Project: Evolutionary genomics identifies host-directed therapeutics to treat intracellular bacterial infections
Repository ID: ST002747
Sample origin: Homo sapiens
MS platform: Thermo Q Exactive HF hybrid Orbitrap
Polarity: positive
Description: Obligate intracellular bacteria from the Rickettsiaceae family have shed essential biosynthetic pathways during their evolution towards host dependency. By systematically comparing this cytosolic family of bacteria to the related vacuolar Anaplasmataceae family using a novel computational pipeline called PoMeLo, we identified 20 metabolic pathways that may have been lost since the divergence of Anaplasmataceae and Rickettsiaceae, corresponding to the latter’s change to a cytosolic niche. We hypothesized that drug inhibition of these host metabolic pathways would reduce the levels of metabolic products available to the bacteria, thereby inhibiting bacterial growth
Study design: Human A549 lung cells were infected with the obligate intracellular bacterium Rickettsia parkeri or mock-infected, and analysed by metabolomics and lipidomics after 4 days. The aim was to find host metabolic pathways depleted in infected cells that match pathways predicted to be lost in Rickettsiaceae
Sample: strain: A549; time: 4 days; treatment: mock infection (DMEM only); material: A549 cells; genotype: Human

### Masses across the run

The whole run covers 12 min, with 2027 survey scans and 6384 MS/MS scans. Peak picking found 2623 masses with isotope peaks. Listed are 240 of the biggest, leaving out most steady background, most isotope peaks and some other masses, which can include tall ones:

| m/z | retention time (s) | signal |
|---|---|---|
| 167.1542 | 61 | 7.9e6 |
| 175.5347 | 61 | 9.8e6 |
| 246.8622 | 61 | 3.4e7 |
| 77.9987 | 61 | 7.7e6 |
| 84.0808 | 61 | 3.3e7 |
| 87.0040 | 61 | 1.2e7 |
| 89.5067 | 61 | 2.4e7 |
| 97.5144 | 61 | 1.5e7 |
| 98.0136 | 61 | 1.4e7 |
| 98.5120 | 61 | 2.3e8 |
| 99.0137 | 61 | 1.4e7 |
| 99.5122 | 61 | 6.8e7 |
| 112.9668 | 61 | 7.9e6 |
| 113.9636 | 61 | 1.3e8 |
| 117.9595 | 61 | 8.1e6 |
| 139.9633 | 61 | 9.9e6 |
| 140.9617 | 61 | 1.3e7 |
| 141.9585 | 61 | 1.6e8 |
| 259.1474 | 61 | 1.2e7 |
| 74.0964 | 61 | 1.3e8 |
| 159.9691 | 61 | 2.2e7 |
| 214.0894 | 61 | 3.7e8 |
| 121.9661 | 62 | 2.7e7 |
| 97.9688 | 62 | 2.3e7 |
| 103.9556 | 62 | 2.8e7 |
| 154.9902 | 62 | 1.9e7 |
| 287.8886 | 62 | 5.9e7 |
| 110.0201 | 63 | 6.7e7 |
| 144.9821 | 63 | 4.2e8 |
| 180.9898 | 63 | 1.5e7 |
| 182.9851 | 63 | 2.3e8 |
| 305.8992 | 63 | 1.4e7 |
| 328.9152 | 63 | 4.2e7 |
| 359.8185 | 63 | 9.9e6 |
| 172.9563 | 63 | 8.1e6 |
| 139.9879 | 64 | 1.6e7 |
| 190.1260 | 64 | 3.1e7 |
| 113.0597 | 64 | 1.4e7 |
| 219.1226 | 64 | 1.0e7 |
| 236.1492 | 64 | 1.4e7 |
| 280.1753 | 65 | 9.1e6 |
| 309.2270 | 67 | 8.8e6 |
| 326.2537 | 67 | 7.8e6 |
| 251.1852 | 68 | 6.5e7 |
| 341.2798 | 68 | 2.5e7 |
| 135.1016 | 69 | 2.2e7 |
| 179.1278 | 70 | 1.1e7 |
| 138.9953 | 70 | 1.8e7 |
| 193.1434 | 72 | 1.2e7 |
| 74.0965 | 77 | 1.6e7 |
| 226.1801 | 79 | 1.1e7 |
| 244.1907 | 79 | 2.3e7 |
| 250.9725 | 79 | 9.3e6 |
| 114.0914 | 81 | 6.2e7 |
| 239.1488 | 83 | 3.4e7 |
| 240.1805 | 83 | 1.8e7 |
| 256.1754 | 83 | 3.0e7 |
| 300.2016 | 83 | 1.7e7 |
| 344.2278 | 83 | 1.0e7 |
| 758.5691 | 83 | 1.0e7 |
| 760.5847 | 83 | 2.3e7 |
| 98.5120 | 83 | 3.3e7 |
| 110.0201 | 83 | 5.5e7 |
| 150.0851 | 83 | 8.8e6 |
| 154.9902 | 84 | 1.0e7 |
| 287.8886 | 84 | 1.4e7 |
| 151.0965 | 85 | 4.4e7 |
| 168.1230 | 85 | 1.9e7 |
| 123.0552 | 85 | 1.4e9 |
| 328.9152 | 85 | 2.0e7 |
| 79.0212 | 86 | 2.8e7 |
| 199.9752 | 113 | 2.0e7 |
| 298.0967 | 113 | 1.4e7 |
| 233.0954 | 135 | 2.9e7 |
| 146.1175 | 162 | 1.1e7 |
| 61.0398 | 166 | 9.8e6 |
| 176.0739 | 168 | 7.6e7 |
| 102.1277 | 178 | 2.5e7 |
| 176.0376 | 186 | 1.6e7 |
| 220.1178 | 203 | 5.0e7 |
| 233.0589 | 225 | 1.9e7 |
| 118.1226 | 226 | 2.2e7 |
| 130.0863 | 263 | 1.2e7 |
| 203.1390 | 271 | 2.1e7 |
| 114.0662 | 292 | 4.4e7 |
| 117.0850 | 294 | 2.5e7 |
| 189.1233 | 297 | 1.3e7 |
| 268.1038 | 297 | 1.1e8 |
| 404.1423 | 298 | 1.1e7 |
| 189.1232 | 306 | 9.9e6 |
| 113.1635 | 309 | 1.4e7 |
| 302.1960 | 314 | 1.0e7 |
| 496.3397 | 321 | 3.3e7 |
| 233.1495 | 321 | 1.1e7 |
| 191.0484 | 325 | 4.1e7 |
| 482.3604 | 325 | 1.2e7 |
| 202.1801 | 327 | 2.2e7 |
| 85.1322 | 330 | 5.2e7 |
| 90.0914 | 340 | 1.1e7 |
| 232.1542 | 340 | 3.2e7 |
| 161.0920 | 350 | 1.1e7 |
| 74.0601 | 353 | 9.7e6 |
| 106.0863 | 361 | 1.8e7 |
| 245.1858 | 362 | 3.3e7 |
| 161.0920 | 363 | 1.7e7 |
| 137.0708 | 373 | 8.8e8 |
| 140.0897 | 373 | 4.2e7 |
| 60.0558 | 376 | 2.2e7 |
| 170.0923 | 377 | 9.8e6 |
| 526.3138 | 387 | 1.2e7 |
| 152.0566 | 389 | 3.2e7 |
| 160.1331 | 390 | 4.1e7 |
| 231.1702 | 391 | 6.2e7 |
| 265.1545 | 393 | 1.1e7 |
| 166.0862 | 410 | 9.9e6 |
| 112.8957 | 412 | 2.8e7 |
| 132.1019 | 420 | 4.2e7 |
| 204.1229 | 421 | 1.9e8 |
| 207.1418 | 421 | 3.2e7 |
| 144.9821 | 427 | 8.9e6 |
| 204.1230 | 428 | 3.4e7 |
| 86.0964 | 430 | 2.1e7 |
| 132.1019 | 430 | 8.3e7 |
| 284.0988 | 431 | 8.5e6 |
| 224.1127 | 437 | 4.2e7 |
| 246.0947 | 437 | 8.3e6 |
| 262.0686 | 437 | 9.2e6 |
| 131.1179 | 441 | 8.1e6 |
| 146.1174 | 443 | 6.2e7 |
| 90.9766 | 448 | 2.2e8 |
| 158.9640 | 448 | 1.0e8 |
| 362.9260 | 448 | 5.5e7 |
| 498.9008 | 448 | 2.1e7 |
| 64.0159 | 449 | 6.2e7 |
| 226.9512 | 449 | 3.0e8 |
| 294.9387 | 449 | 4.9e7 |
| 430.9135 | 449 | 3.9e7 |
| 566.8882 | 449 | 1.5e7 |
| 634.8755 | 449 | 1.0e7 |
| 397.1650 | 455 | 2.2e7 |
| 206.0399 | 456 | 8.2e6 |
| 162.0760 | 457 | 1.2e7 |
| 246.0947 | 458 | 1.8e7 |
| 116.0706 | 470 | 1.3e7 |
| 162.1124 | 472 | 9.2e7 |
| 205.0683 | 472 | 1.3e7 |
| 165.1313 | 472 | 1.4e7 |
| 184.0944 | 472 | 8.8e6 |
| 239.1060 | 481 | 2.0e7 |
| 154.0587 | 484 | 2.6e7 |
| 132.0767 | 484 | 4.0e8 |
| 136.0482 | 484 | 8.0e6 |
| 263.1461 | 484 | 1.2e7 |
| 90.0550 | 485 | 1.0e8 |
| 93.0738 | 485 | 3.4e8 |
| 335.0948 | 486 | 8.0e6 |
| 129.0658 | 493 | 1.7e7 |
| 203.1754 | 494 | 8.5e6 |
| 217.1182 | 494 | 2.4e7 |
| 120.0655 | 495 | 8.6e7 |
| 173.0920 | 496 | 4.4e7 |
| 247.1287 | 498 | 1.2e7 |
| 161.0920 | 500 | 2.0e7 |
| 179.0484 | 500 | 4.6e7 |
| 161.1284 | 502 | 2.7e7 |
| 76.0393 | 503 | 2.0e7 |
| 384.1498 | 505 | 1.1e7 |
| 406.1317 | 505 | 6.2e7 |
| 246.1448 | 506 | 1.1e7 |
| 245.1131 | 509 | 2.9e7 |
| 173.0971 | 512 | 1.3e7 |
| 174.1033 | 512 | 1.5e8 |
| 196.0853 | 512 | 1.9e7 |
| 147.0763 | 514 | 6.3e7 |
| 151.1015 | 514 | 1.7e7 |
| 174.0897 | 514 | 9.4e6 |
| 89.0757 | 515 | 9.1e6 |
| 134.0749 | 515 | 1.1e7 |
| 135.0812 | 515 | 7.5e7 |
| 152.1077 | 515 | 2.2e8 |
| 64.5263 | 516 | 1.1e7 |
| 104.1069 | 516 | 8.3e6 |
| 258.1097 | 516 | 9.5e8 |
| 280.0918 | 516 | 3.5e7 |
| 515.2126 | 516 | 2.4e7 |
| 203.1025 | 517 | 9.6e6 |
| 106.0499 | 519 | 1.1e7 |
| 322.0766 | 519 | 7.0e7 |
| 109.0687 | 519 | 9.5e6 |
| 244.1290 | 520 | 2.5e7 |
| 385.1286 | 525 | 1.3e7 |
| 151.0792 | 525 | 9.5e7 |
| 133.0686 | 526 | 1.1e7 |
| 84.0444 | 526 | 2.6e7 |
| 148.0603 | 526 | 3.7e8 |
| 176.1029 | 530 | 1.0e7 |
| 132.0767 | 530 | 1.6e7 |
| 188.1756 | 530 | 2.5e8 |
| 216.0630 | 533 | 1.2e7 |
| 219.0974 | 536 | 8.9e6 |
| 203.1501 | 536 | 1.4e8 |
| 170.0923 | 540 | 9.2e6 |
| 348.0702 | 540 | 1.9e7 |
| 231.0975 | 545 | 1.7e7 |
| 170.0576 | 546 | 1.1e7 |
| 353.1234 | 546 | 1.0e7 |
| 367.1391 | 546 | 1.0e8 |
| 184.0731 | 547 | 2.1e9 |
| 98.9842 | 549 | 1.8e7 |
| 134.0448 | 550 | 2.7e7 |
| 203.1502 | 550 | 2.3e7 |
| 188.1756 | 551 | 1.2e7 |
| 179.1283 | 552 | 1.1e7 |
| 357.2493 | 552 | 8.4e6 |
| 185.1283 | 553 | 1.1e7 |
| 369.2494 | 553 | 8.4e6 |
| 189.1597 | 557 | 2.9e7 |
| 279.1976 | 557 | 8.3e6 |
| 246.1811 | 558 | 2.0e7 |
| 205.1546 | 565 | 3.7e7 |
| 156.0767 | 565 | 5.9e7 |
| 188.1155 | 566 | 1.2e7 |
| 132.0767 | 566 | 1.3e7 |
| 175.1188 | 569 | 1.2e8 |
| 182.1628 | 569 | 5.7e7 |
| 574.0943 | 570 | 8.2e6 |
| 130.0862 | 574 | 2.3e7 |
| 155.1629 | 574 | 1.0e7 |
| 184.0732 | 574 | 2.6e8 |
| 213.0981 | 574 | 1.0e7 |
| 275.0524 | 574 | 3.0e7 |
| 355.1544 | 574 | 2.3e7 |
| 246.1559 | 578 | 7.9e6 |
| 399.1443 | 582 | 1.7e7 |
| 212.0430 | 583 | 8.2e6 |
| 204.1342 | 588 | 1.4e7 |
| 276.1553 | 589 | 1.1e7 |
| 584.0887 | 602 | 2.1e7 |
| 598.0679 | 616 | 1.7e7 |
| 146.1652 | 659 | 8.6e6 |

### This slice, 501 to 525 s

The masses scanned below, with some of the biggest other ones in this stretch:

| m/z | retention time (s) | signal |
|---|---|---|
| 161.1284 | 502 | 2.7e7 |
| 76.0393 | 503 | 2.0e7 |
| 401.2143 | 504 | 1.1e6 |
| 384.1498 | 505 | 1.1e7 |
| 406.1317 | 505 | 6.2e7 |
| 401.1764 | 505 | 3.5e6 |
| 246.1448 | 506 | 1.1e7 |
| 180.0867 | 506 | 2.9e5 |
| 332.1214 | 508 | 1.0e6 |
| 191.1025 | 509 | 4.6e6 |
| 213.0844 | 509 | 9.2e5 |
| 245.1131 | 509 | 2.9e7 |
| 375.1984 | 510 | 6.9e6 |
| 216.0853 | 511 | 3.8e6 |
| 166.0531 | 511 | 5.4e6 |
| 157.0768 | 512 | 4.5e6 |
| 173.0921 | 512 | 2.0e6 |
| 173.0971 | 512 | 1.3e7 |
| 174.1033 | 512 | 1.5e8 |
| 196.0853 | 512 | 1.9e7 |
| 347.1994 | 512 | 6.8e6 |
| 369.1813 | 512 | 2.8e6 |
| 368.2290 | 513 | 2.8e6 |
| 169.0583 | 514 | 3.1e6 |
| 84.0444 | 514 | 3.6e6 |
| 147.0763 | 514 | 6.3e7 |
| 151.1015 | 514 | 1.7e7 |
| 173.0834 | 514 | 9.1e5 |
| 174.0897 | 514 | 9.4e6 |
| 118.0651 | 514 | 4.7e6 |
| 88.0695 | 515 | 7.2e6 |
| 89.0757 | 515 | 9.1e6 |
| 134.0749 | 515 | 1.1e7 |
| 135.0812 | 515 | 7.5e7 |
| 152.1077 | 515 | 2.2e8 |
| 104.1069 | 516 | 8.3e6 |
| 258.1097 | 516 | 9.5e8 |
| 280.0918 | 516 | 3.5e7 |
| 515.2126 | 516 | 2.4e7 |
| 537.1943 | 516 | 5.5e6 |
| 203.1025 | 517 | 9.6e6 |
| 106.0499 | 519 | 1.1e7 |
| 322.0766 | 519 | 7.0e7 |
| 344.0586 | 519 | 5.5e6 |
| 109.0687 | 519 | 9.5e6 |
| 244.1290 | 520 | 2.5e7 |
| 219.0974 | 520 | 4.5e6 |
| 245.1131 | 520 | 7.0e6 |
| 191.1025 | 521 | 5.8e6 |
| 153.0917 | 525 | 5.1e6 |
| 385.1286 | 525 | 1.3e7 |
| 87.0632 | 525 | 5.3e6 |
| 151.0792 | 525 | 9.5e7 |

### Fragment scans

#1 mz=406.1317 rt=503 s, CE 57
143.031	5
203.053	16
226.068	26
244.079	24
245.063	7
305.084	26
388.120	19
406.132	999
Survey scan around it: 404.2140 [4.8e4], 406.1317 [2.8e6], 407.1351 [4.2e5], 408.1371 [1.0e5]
[M+Na]+ of Gal.beta.1-4GlcNAc (C14H25NO11); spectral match. CC(=O)NC1C(O)OC(CO)C(OC2OC(CO)C(O)C(O)C2O)C1O Regioisomers cannot be ruled out by MS2. Belongs to Organic oxygen compounds / Organooxygen compounds.
Assigned peaks:
  143.031 C4H8NaO4+
  203.053 C6H12NaO6+
  226.068 C8H13NNaO5+
  244.079 C8H15NNaO6+
  245.063 C8H14NaO7+
  305.084 C10H18NaO9+
  406.132 C14H25NNaO11+ (precursor)

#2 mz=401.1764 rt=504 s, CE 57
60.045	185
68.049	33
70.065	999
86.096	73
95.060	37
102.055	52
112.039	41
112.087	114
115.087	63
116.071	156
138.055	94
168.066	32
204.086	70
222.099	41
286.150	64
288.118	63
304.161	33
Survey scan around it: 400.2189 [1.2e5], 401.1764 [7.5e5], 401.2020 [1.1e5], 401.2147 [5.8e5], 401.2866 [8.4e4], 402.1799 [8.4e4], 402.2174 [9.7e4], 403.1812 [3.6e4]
Elutes with scan 1, and together they fit one molecule, C14H25NO11, as [M+Na]+ there and [M+NH4]+ here. [M+NH4]+ of C14H25NO11; a weak lead is Gal.beta.1-4GlcNAc, CC(=O)NC1C(O)OC(CO)C(OC2OC(CO)C(O)C(O)C2O)C1O or something close to it. (p = 0.63) Likely class: Organooxygen compounds. This ion alone may not settle the call. The spectrum may be mixed.
Assigned peaks:
  60.045 C2H6NO+
  70.065 C4H8N+
  86.096 C5H12N+
  102.055 C4H8NO2+
  112.039 C5H6NO2+
  115.087 C5H11N2O+
  116.071 C5H10NO2+
  138.055 C7H8NO2+
  204.086 C8H14NO5+
  286.150 C10H24NO8+

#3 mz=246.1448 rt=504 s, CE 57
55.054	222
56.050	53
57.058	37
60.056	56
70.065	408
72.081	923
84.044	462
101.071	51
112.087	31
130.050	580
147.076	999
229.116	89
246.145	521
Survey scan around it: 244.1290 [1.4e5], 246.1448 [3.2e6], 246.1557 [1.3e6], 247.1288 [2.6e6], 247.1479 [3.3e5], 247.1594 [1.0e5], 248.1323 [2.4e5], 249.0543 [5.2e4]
[M+H]+ of C10H19N3O4; a weak lead is H-Val-Gln-OH, CC(C)C(N)C(=O)NC(CCC(N)=O)C(=O)O or something close to it. (p = 0.60). Likely class: Carboxylic acids and derivatives.
Assigned peaks:
  55.054 C4H7+
  56.050 C3H6N+
  70.065 C4H8N+
  72.081 C4H10N+
  84.044 C4H6NO+
  101.071 C4H9N2O+
  130.050 C5H8NO3+
  147.076 C5H11N2O3+ loss of C5H9NO
  246.145 C10H20N3O4+ (precursor)

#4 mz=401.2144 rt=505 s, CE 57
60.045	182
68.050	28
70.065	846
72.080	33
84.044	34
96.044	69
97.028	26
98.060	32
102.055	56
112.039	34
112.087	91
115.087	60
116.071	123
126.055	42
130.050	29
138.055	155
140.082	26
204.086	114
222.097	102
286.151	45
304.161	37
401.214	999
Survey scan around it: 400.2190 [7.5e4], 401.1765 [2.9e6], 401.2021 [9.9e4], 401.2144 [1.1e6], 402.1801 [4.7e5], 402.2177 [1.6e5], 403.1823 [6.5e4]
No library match. Tentative formulas, best first: C16H29N6O6+ 0.45. By mass alone: 138.055 C7H8NO2+, 116.071 C5H10NO2+, 115.087 C5H11N2O+, 112.087 C5H10N3+, 102.055 C4H8NO2+, 96.044 C5H6NO+, 70.065 C4H8N+, 60.045 C2H6NO+. Commonly read as 70.065 (proline immonium), though other structures fit. The spectrum may be mixed.

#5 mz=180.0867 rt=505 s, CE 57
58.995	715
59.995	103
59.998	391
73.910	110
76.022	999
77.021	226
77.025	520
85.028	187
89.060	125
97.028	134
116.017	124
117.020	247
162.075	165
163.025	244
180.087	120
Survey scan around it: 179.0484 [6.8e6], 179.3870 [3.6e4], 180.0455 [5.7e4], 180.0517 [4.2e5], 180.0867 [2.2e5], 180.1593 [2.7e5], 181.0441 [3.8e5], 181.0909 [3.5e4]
Ion formula C6H14NO5+; adduct and structure open. This ion alone may not settle the call. Much of the strong signal is not assigned to this ion. The spectrum may be mixed.

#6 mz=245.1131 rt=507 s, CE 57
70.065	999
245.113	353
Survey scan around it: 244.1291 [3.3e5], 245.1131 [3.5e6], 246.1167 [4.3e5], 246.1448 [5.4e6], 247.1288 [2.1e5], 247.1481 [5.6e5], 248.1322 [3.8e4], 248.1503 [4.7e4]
[M+H]+ of C10H16N2O5; probably Prolylglutamic acid, O=C(O)CCC(NC(=O)C1CCCN1)C(=O)O or a near isomer. (p = 0.80). Likely class: Carboxylic acids and derivatives.
Assigned peaks:
  70.065 C4H8N+
  245.113 C10H17N2O5+ (precursor)

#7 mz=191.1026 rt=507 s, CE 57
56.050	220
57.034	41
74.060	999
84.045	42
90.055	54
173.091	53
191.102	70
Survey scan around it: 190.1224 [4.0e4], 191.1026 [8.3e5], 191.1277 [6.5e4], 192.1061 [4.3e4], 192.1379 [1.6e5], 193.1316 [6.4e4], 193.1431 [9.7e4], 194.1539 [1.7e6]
[M+H]+ of C7H14N2O4; a weak lead is H-thr-ala-oh, CC(NC(=O)C(N)C(C)O)C(=O)O or something close to it. (p = 0.65). Likely class: Carboxylic acids and derivatives.
Assigned peaks:
  56.050 C3H6N+
  57.034 C3H5O+
  74.060 C3H8NO+
  84.045 C4H6NO+
  90.055 C3H8NO2+
  173.091 C7H13N2O3+ loss of H2O
  191.102 C7H15N2O4+ (precursor)

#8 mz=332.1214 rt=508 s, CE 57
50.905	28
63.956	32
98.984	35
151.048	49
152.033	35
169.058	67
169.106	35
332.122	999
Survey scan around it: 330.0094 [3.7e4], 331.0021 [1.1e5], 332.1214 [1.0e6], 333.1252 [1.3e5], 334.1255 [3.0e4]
Likely formula C14H19N3O5 ([M+Na]+, ion C14H19N3NaO5+). A better scan would help confirm this. (p = 0.88).
Chance of each structure for C14H19N3O5 [M+Na]+:
  tyrosylglutamine, NC(=O)CCC(NC(=O)C(N)Cc1ccc(O)cc1)C(=O)O: 0.06
  Gln-Tyr, NC(=O)CCC(N)C(=O)NC(Cc1ccc(O)cc1)C(=O)O: 0.04
  other: 0.90
Assigned peaks:
  151.048 C5H8N2NaO2+
  152.033 C5H7NNaO3+
  169.058 C5H10N2NaO3+
  332.122 C14H19N3NaO5+ (precursor)

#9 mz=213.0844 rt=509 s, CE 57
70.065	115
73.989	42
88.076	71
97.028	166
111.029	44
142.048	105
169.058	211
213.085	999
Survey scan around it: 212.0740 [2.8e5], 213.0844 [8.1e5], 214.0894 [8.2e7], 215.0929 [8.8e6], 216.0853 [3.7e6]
Elutes with scan 7, and together they fit one molecule, C7H14N2O4, as [M+H]+ there and [M+Na]+ here. From this scan alone: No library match. No confident formula. By mass alone: 88.076 C4H10NO+, 70.065 C4H8N+. Commonly read as 70.065 (proline immonium), though other structures fit.

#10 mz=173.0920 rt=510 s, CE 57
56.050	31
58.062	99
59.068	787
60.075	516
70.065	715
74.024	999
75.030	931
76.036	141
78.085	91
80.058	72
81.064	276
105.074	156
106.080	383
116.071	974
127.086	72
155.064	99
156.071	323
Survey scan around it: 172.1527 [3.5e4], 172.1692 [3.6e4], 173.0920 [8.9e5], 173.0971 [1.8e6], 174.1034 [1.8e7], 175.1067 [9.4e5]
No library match. No confident formula. By mass alone: 127.086 C6H11N2O+, 116.071 C5H10NO2+, 74.024 C2H4NO2+, 70.065 C4H8N+. Commonly read as 70.065 (proline immonium), though other structures fit. The spectrum may be mixed.

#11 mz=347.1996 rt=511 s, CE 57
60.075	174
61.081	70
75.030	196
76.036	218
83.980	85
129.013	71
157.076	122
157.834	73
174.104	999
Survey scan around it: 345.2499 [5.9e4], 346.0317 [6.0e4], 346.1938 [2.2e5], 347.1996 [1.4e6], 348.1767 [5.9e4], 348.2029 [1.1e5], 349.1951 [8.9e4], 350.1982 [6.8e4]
The ion at 174.104 would be the monomer if this is a proton-bound dimer. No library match. Tentative formulas, best first: C16H31N2O4S+ 0.09. By mass alone: 157.076 C10H9N2+.

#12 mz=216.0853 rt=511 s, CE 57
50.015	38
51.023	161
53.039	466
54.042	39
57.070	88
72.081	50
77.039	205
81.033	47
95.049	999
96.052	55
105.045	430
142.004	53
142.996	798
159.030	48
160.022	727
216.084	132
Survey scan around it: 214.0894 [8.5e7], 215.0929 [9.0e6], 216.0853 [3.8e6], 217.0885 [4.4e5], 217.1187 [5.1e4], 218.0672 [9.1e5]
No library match. No confident formula. Precursor loses C4H8 to 160.022. By mass alone: 105.045 C6H5N2+, 95.049 C6H7O+, 77.039 C6H5+, 72.081 C4H10N+, 57.070 C4H9+, 53.039 C4H5+, 51.023 C4H3+.

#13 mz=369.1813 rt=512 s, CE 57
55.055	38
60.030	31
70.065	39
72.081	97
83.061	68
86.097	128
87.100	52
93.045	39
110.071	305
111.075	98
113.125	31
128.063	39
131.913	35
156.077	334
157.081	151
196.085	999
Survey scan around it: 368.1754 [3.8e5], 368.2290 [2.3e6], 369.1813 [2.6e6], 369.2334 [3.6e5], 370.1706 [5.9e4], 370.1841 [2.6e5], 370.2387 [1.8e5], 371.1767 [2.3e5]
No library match. No confident formula. By mass alone: 156.077 C6H10N3O2+, 110.071 C5H8N3+, 86.097 C5H12N+, 83.061 C4H7N2+, 72.081 C4H10N+. Commonly read as 110.071 (histidine immonium), though other structures fit.

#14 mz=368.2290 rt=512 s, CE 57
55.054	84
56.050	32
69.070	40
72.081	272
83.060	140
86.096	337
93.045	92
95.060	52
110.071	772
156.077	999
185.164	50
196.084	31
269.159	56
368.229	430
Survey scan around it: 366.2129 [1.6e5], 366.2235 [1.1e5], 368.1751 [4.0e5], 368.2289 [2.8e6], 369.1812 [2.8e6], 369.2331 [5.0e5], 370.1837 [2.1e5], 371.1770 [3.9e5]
Likely formula C17H29N5O4 ([M+H]+, ion C17H30N5O4+). (p = 0.98). Likely class: Polypeptides.
Assigned peaks:
  55.054 C4H7+
  72.081 C4H10N+
  83.060 C4H7N2+
  86.096 C5H12N+
  93.045 C5H5N2+
  95.060 C5H7N2+
  110.071 C5H8N3+
  156.077 C6H10N3O2+
  185.164 C10H21N2O+
  368.229 C17H30N5O4+ (precursor)

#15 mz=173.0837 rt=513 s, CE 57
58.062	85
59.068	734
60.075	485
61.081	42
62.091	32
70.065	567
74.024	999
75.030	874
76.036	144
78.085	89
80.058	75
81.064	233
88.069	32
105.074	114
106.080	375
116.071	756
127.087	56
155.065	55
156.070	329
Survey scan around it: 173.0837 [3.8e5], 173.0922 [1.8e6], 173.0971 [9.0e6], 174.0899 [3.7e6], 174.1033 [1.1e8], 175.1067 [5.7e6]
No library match. No confident formula. By mass alone: 70.065 C4H8N+. Commonly read as 70.065 (proline immonium), though other structures fit. The spectrum may be mixed.

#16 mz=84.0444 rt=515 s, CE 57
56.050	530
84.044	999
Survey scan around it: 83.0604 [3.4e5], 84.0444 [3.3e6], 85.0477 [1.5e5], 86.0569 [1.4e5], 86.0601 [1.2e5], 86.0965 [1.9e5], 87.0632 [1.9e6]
Ion formula C4H6NO+; adduct and structure open. Possibly formed in the source. (p = 0.98).
Assigned peaks:
  56.050 C3H6N+ loss of CO
  84.044 C4H6NO+ (precursor)

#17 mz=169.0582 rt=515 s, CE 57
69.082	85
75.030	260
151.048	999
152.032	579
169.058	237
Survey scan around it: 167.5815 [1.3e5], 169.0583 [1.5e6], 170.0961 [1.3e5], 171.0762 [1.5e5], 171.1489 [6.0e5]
[M+Na]+ of C5H10N2O3; a weak lead is Glutamine, NC(=O)CCC(N)C(=O)O or something close to it. (p = 0.57).
Chance of each structure for C5H10N2O3 [M+Na]+:
  Glutamine, NC(=O)CCC(N)C(=O)O: 0.44
  other: 0.56
Assigned peaks:
  151.048 C5H8N2NaO2+ loss of H2O
  152.032 C5H7NNaO3+ loss of NH3
  169.058 C5H10N2NaO3+ (precursor)

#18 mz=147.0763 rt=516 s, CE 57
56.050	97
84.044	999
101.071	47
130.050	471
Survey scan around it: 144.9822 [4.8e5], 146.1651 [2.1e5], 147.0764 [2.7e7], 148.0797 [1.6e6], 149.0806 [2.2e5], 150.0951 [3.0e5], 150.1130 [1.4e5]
Elutes with scan 17, and the two masses fit one molecule, C5H10N2O3, as [M+Na]+ there and [M+H]+ here. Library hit: Glutamine; C5H10N2O3; [M+H]+; N=C(O)CCC(N)C(=O)O. Belongs to Organic acids and derivatives / Carboxylic acids and derivatives.
Assigned peaks:
  56.050 C3H6N+ loss of C2H5NO3
  84.044 C4H6NO+ loss of CH5NO2
  101.071 C4H9N2O+ loss of CH2O2
  130.050 C5H8NO3+ loss of NH3

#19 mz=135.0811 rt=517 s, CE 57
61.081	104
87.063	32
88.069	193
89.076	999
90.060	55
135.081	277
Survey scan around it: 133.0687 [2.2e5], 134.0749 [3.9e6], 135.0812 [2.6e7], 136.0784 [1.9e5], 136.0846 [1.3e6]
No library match. No confident formula. Precursor loses CH2O2 to 89.076, C2H2O3 to 61.081.

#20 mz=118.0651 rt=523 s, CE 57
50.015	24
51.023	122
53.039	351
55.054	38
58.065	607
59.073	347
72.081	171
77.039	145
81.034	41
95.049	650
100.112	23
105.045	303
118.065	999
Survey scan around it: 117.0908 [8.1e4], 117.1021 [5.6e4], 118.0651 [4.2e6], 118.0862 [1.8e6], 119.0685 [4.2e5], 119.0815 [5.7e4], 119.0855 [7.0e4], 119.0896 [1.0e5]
Ion formula C8H8N+; adduct and structure open.

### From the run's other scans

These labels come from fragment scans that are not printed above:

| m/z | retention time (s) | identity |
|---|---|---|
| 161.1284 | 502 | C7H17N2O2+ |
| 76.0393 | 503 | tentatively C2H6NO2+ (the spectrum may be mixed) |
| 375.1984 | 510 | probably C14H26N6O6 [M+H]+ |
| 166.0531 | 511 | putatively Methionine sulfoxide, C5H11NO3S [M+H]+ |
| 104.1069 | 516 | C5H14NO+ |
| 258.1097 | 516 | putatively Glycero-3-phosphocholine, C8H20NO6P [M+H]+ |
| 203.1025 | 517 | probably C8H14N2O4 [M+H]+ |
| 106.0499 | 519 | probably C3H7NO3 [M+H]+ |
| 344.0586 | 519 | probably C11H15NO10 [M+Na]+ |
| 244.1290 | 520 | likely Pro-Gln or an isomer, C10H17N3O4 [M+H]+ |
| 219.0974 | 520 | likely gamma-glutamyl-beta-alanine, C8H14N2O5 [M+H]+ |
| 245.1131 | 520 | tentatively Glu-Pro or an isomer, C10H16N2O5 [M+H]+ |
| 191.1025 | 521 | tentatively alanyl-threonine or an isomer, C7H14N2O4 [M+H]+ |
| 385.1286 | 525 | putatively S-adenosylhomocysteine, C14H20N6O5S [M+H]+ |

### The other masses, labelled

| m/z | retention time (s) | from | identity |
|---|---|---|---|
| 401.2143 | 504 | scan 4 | unlabelled |
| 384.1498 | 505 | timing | probably [M+H]+ of the molecule that gives 406.1317 (putatively Gal.beta.1-4GlcNAc or an isomer) |
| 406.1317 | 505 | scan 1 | putatively Gal.beta.1-4GlcNAc or an isomer, C14H25NO11 [M+Na]+ |
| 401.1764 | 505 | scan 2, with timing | probably [M+NH4]+ of the molecule that gives 406.1317 (putatively Gal.beta.1-4GlcNAc or an isomer) |
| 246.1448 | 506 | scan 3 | tentatively H-Val-Gln-OH or an isomer, C10H19N3O4 [M+H]+ |
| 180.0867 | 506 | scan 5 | probably C6H14NO5+ (the spectrum may be mixed) |
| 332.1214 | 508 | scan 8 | probably C14H19N3O5 [M+Na]+ |
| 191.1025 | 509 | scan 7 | tentatively H-thr-ala-oh or an isomer, C7H14N2O4 [M+H]+ |
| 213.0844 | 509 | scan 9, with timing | probably [M+Na]+ of the molecule that gives 191.1025 (tentatively H-thr-ala-oh or an isomer) |
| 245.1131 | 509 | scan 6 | likely Prolylglutamic acid or an isomer, C10H16N2O5 [M+H]+ |
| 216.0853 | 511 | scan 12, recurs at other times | unlabelled (perhaps background, or a peak's tail) |
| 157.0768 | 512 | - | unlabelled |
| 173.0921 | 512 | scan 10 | unlabelled |
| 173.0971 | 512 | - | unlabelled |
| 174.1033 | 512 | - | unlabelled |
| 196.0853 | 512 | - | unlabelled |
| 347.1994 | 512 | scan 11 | unlabelled |
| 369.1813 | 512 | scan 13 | unlabelled |
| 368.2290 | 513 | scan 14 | probably C17H29N5O4 [M+H]+ |
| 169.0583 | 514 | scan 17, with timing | probably [M+Na]+ of the molecule that gives 147.0763 (putatively Glutamine) |
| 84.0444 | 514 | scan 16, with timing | C4H6NO+, probably an in-source fragment of the molecule that gives 147.0763 (putatively Glutamine) |
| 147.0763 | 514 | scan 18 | putatively Glutamine, C5H10N2O3 [M+H]+ |
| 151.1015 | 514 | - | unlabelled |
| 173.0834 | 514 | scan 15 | unlabelled |
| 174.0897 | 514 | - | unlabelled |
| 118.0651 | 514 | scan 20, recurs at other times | probably C8H8N+ (perhaps background, or a peak's tail) |
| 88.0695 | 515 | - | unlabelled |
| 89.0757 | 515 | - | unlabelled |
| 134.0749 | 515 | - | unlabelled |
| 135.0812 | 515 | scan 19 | unlabelled |
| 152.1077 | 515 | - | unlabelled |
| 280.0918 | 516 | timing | probably [M+Na]+ of the molecule that gives 258.1097 (putatively Glycero-3-phosphocholine) |
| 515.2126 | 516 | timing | probably [2M+H]+ of the molecule that gives 258.1097 (putatively Glycero-3-phosphocholine) |
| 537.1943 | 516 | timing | probably [2M+Na]+ of the molecule that gives 258.1097 (putatively Glycero-3-phosphocholine) |
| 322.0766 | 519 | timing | probably [M+H]+ of the molecule that gives 344.0586 (C11H15NO10) |
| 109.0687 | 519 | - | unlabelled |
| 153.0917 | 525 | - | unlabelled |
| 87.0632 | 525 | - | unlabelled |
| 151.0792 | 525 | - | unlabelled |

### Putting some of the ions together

- At 505 s, 3 masses probably come from one molecule, putatively Gal.beta.1-4GlcNAc or an isomer (C14H25NO11): 406.1317 [M+Na]+, 384.1498 [M+H]+ and 401.1764 [M+NH4]+.
- At 509 s, 2 masses probably come from one molecule, tentatively H-thr-ala-oh or an isomer (C7H14N2O4): 191.1025 [M+H]+ and 213.0844 [M+Na]+.
- At 514 s, 3 masses probably come from one molecule, putatively Glutamine (C5H10N2O3): 147.0763 [M+H]+, 169.0583 [M+Na]+ and 84.0444 fragment.
- At 516 s, 4 masses probably come from one molecule, putatively Glycero-3-phosphocholine (C8H20NO6P): 258.1097 [M+H]+, 280.0918 [M+Na]+, 515.2126 [2M+H]+ and 537.1943 [2M+Na]+.
- At 519 s, 2 masses probably come from one molecule, C11H15NO10: 344.0586 [M+Na]+ and 322.0766 [M+H]+.